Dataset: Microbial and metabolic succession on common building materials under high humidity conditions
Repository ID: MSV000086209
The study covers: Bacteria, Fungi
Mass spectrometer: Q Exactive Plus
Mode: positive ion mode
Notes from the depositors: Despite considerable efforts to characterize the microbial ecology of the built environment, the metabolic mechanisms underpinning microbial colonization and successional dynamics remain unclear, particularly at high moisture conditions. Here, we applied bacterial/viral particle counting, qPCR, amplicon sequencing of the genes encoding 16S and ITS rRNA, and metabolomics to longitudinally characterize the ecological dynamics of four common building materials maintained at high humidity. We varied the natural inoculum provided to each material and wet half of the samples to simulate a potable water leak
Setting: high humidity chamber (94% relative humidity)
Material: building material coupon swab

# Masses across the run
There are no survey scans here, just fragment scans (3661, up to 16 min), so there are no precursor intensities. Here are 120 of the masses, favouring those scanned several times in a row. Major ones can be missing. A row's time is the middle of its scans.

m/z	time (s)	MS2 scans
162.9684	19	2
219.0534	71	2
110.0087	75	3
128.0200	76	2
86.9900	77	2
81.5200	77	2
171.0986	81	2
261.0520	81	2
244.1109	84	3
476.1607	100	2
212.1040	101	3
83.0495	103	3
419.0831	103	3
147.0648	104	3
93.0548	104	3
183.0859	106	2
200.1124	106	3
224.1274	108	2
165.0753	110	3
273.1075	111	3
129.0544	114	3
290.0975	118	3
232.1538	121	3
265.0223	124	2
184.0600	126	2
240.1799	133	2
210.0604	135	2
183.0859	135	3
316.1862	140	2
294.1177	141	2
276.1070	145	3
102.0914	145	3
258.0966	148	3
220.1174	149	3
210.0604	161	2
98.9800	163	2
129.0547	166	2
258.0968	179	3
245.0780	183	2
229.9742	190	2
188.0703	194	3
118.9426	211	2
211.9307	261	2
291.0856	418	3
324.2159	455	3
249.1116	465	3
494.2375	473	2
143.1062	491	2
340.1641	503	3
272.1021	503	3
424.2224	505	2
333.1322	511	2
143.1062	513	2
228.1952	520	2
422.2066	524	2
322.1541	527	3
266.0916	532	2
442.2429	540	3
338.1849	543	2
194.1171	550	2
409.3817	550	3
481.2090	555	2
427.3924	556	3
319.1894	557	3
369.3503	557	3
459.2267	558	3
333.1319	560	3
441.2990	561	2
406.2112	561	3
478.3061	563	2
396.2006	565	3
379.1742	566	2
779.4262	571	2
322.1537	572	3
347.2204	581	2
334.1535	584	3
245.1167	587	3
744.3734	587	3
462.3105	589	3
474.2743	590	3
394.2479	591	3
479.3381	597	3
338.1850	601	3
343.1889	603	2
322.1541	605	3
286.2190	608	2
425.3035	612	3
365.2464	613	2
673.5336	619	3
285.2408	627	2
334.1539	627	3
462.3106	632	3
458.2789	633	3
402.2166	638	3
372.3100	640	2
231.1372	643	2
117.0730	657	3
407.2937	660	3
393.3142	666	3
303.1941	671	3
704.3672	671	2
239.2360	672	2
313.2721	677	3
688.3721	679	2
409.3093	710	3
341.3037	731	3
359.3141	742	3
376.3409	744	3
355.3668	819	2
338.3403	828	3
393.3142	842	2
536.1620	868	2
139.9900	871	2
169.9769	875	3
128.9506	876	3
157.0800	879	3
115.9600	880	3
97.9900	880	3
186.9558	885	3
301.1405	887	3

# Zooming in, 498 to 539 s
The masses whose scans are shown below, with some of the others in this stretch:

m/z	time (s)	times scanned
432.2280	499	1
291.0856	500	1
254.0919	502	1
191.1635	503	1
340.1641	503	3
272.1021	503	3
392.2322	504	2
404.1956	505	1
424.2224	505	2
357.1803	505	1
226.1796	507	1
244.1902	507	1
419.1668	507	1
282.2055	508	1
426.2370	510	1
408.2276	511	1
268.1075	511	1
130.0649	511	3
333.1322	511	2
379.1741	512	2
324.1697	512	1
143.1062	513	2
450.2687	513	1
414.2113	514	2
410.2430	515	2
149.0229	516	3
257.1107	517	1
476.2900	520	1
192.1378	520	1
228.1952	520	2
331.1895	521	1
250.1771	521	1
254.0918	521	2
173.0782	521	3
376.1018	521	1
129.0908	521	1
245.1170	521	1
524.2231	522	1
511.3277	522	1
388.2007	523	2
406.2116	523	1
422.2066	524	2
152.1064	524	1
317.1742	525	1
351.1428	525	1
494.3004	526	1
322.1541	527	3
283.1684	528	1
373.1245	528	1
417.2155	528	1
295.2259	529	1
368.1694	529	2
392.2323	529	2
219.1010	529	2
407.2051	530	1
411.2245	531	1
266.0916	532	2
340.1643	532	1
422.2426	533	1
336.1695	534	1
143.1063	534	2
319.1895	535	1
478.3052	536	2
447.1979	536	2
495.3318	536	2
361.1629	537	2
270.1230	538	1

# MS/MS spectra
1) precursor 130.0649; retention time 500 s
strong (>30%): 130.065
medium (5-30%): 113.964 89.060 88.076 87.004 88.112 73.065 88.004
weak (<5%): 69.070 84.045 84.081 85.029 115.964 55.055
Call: Low-mass fragments fit 69.070 C5H9+, 55.055 C4H7+.

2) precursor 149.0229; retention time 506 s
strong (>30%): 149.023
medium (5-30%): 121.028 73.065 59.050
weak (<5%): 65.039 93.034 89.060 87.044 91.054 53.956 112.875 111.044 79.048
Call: Peaks explained: 121.028 C7H5O2+, 93.034 C6H5O+, 65.039 C5H5+. Ion formula C8H5O3+; adduct and structure open.

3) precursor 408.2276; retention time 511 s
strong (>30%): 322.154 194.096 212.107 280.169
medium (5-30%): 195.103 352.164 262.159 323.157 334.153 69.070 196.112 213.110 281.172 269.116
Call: Fragments: 322.154 C19H20N3O2+, 280.169 C19H22NO+, 212.107 C14H14NO+, 194.096 C14H12N+. C24H30N3O3+; most likely C24H29N3O3 as [M+H]+. No structure assigned.

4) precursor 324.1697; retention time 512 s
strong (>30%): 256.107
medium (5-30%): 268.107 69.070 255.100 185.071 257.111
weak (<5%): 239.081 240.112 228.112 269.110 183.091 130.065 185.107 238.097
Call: Fragment formulas: 268.107 C15H14N3O2+, 256.107 C14H14N3O2+, 240.112 C14H14N3O+, 239.081 C14H11N2O2+, 185.071 C11H9N2O+, 69.070 C5H9+. C19H21N3O2, seen as [M+H]+. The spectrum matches neoechinulin A, C=CC(C)(C)c1[nH]c2ccccc2c1C=C1NC(=O)C(C)NC1=O (MSI level 2). Could also be C=CC(C)(C)c1[nH]c2ccccc2c1Cc1[nH]c(=O)c(C)nc1O.

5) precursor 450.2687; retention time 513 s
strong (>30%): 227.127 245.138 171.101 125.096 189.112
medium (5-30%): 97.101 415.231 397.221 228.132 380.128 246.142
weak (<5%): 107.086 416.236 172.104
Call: Tentative composition C21H40NO9+.

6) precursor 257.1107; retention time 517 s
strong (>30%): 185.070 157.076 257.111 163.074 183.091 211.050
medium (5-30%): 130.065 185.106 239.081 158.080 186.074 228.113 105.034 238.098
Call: [M+H]+ of C14H13N3O2; best candidate, uncertain: 3-(1H-indol-3-ylmethylidene)-6-methylpiperazine-2,5-dione, CC1NC(=O)C(=Cc2c[nH]c3ccccc23)NC1=O. The selected precursor is its M+1 isotope peak.

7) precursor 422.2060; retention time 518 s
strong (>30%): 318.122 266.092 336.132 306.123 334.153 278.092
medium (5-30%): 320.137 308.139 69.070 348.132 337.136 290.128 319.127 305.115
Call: C24H28N3O4+; most likely C24H27N3O4 as [M+H]+. No structure assigned. Class: Indoles and derivatives.

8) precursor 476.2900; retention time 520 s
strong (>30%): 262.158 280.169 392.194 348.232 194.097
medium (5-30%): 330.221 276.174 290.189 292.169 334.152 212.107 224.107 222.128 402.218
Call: Fragment formulas: 348.232 C24H30NO+, 280.169 C19H22NO+, 262.158 C19H20N+. C29H38N3O3+; most likely C29H37N3O3 as [M+H]+. No structure assigned.

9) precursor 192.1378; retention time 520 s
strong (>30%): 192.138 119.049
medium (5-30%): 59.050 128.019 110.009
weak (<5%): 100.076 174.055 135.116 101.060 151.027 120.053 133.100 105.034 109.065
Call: Fragment formulas: 119.049 C8H7O+, 100.076 C5H10NO+, 59.050 C3H7O+. Ion formula C12H18NO+; adduct and structure open.

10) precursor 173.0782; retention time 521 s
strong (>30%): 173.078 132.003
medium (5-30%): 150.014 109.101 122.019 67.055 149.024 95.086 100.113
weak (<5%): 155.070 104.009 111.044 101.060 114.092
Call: Tentative composition C6H14NaO4+. The call may need more than this one scan.

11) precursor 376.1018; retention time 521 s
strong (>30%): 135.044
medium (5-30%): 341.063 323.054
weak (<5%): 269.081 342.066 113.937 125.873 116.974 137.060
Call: Tentative composition C18H18NO8+.

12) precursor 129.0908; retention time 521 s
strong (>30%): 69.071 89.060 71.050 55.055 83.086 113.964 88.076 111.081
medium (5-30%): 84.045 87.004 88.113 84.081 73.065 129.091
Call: Losses from the precursor: H2O to 111.081, CH2O2 to 83.086, C2H4O2 to 69.071. Low-mass fragments fit 89.060 C4H9O2+, 83.086 C6H11+, 71.050 C4H7O+, 69.071 C5H9+, 55.055 C4H7+.

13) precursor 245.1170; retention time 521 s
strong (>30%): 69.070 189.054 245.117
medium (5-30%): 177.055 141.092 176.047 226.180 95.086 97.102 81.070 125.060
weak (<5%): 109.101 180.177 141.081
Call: Peaks explained: 189.054 C11H9O3+, 177.055 C10H9O3+, 141.092 C8H13O2+, 97.102 C7H13+, 95.086 C7H11+, 69.070 C5H9+. Ion formula C15H17O3+; adduct and structure open.

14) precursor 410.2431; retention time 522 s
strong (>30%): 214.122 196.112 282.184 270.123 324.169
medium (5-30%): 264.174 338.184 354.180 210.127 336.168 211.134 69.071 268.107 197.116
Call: C24H32N3O3+; most likely C24H31N3O3 as [M+H]+. No structure assigned.

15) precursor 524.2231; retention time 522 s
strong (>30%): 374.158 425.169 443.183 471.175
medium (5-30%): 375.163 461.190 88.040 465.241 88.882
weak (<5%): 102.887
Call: Tentative formulas, best first: C24H34N3O10+, score 0.12. Low-mass fragments fit 88.040 C3H6NO2+.

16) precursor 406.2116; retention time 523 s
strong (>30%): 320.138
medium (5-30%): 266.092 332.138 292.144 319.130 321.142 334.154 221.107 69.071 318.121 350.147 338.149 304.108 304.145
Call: Peaks explained: 332.138 C20H18N3O2+, 320.138 C19H18N3O2+, 292.144 C18H18N3O+, 266.092 C15H12N3O2+. C24H28N3O3+; most likely C24H27N3O3 as [M+H]+. No structure assigned. Class: Indoles and derivatives.

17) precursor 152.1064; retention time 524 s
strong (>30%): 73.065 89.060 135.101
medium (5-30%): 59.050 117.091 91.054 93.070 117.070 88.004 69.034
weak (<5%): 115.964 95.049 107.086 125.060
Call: Fragment formulas: 73.065 C4H9O+, 59.050 C3H7O+. Ion formula C9H14NO+; adduct and structure open.

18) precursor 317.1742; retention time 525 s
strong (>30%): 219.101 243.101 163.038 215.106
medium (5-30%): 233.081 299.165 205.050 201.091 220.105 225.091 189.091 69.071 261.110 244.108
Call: Ion formula C19H25O4+; adduct and structure open.

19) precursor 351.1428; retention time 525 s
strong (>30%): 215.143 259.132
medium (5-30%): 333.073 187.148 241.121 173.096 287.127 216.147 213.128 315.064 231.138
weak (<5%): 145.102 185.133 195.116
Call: Assigned ions: 259.132 C16H19O3+, 215.143 C15H19O+. Tentative composition C18H23O7+.

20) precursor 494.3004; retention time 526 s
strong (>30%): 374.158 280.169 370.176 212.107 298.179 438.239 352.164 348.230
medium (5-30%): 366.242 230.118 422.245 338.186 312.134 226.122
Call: Tentative composition C29H40N3O4+. This ion alone may not settle the call.

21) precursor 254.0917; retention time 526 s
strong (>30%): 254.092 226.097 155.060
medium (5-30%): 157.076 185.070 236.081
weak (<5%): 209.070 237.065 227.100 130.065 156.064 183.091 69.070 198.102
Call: Ion formula C14H12N3O2+; adduct and structure open.

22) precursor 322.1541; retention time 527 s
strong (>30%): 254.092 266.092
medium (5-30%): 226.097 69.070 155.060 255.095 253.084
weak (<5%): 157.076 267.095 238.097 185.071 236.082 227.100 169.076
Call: Peaks explained: 266.092 C15H12N3O2+, 254.092 C14H12N3O2+, 226.097 C13H12N3O+. Ion formula C19H20N3O2+; adduct and structure open.

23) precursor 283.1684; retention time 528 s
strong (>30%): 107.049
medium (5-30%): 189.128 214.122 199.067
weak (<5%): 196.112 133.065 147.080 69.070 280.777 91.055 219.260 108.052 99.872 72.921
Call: Assigned product ions: 189.128 C13H17O+, 147.080 C10H11O+, 133.065 C9H9O+, 107.049 C7H7O+. Ion formula C19H23O2+; adduct and structure open.
Structure candidates for C19H24O3 [M+H-H2O]+, most likely first:
0.10 Centrolobol, Oc1ccc(CCCCC(O)CCc2ccc(O)cc2)cc1
0.90 something else

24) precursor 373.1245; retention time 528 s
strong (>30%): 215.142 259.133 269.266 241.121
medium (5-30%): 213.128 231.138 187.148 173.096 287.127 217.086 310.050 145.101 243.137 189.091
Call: Tentative composition C18H22NaO7+. This ion alone may not settle the call.

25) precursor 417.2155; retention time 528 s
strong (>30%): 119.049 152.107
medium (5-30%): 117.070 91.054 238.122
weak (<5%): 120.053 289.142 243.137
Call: C26H29N2O3+; most likely C26H28N2O3 as [M+H]+. No structure assigned.
Structure candidates for C26H28N2O3 [M+H]+, most likely first:
0.25 Cc1ccc(C(=O)NC(Cc2ccccc2)C(=O)NC(CO)Cc2ccccc2)cc1
0.19 Cc1cccc(C(=O)NC(Cc2ccccc2)C(=O)NC(CO)Cc2ccccc2)c1
0.56 something else

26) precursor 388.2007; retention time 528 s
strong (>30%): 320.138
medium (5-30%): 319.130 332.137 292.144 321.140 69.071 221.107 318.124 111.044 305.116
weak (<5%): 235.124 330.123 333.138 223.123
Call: Elutes with scan 16, and the two masses fit one molecule, C24H27N3O3, as [M+H]+ there and [M+H-H2O]+ here. The ion is then C24H26N3O2+.

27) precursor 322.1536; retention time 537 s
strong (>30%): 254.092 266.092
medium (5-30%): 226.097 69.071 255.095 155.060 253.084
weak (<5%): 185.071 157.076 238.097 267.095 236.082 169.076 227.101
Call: Fragments: 266.092 C15H12N3O2+, 254.092 C14H12N3O2+. Ion formula C19H20N3O2+; adduct and structure open.

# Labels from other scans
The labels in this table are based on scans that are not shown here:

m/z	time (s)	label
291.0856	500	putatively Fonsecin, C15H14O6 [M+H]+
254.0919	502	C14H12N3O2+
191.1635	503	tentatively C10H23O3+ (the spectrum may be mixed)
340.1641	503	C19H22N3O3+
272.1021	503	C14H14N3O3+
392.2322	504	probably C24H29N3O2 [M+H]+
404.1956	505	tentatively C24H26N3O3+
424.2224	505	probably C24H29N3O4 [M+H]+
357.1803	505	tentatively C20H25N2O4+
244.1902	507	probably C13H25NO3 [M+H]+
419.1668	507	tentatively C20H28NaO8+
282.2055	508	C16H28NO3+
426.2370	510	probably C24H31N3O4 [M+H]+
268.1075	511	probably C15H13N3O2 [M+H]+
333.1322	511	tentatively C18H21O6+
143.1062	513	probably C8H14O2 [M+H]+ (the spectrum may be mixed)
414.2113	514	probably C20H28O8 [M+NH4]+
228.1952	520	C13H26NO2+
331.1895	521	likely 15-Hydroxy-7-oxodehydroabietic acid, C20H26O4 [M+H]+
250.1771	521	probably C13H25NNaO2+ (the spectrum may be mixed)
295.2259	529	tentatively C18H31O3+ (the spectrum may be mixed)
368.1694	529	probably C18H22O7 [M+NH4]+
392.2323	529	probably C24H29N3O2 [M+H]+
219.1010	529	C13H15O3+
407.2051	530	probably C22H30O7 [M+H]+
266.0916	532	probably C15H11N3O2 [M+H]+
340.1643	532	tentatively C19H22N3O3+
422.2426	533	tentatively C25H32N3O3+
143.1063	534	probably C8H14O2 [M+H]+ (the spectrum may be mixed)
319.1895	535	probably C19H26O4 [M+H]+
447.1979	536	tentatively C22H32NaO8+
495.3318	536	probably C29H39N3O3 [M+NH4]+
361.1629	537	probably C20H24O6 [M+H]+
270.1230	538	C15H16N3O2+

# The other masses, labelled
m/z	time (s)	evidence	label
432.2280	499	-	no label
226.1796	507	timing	probably [M+H-H2O]+ of the molecule that gives 244.1902 (C13H25NO3)
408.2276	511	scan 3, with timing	probably [M+H-H2O]+ of the molecule that gives 426.2370 (C24H31N3O4)
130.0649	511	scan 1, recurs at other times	no label (perhaps background, or a peak's tail)
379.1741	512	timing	probably [M+H-H2O]+ of the molecule that gives 414.2113 (C20H28O8)
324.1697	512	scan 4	putatively neoechinulin A or an isomer, C19H21N3O2 [M+H]+
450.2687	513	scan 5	tentatively C21H40NO9+
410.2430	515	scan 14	probably C24H31N3O3 [M+H]+
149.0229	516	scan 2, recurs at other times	probably C8H5O3+ (perhaps background, or a peak's tail)
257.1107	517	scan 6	perhaps an isotope peak of C14H14N3O2+
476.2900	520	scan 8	probably C29H37N3O3 [M+H]+
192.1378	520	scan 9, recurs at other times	C12H18NO+ (perhaps background, or a peak's tail)
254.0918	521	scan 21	C14H12N3O2+
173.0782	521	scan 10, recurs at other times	tentatively C6H14NaO4+ (perhaps background, or a peak's tail)
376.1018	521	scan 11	tentatively C18H18NO8+
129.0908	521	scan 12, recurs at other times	no label (perhaps background, or a peak's tail)
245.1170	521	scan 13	C15H17O3+
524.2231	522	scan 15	no label
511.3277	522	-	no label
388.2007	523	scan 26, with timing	probably [M+H-H2O]+ of the molecule that gives 406.2116 (C24H27N3O3)
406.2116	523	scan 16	probably C24H27N3O3 [M+H]+
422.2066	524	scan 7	probably C24H27N3O4 [M+H]+
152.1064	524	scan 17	C9H14NO+
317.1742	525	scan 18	C19H25O4+
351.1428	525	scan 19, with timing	probably [M+H]+ of the molecule that gives 368.1694 (C18H22O7)
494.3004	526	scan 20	tentatively C29H40N3O4+
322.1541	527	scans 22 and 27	C19H20N3O2+
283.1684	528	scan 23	C19H23O2+
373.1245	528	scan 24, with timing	probably [M+Na]+ of the molecule that gives 368.1694 (C18H22O7)
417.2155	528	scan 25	probably C26H28N2O3 [M+H]+
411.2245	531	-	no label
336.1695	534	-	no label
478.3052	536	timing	probably [M+H]+ of the molecule that gives 495.3318 (C29H39N3O3)

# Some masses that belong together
- At 507 s, 2 masses probably come from one molecule, C13H25NO3: 244.1902 [M+H]+ and 226.1796 [M+H-H2O]+.
- At 510 s, 2 masses probably come from one molecule, C24H31N3O4: 426.2370 [M+H]+ and 408.2276 [M+H-H2O]+.
- At 514 s, 2 masses probably come from one molecule, C20H28O8: 414.2113 [M+NH4]+ and 379.1741 [M+H-H2O]+.
- At 523 s, 2 masses probably come from one molecule, C24H27N3O3: 406.2116 [M+H]+ and 388.2007 [M+H-H2O]+.
- At 529 s, 3 masses probably come from one molecule, C18H22O7: 368.1694 [M+NH4]+, 351.1428 [M+H]+ and 373.1245 [M+Na]+.
- At 536 s, 2 masses probably come from one molecule, C29H39N3O3: 495.3318 [M+NH4]+ and 478.3052 [M+H]+.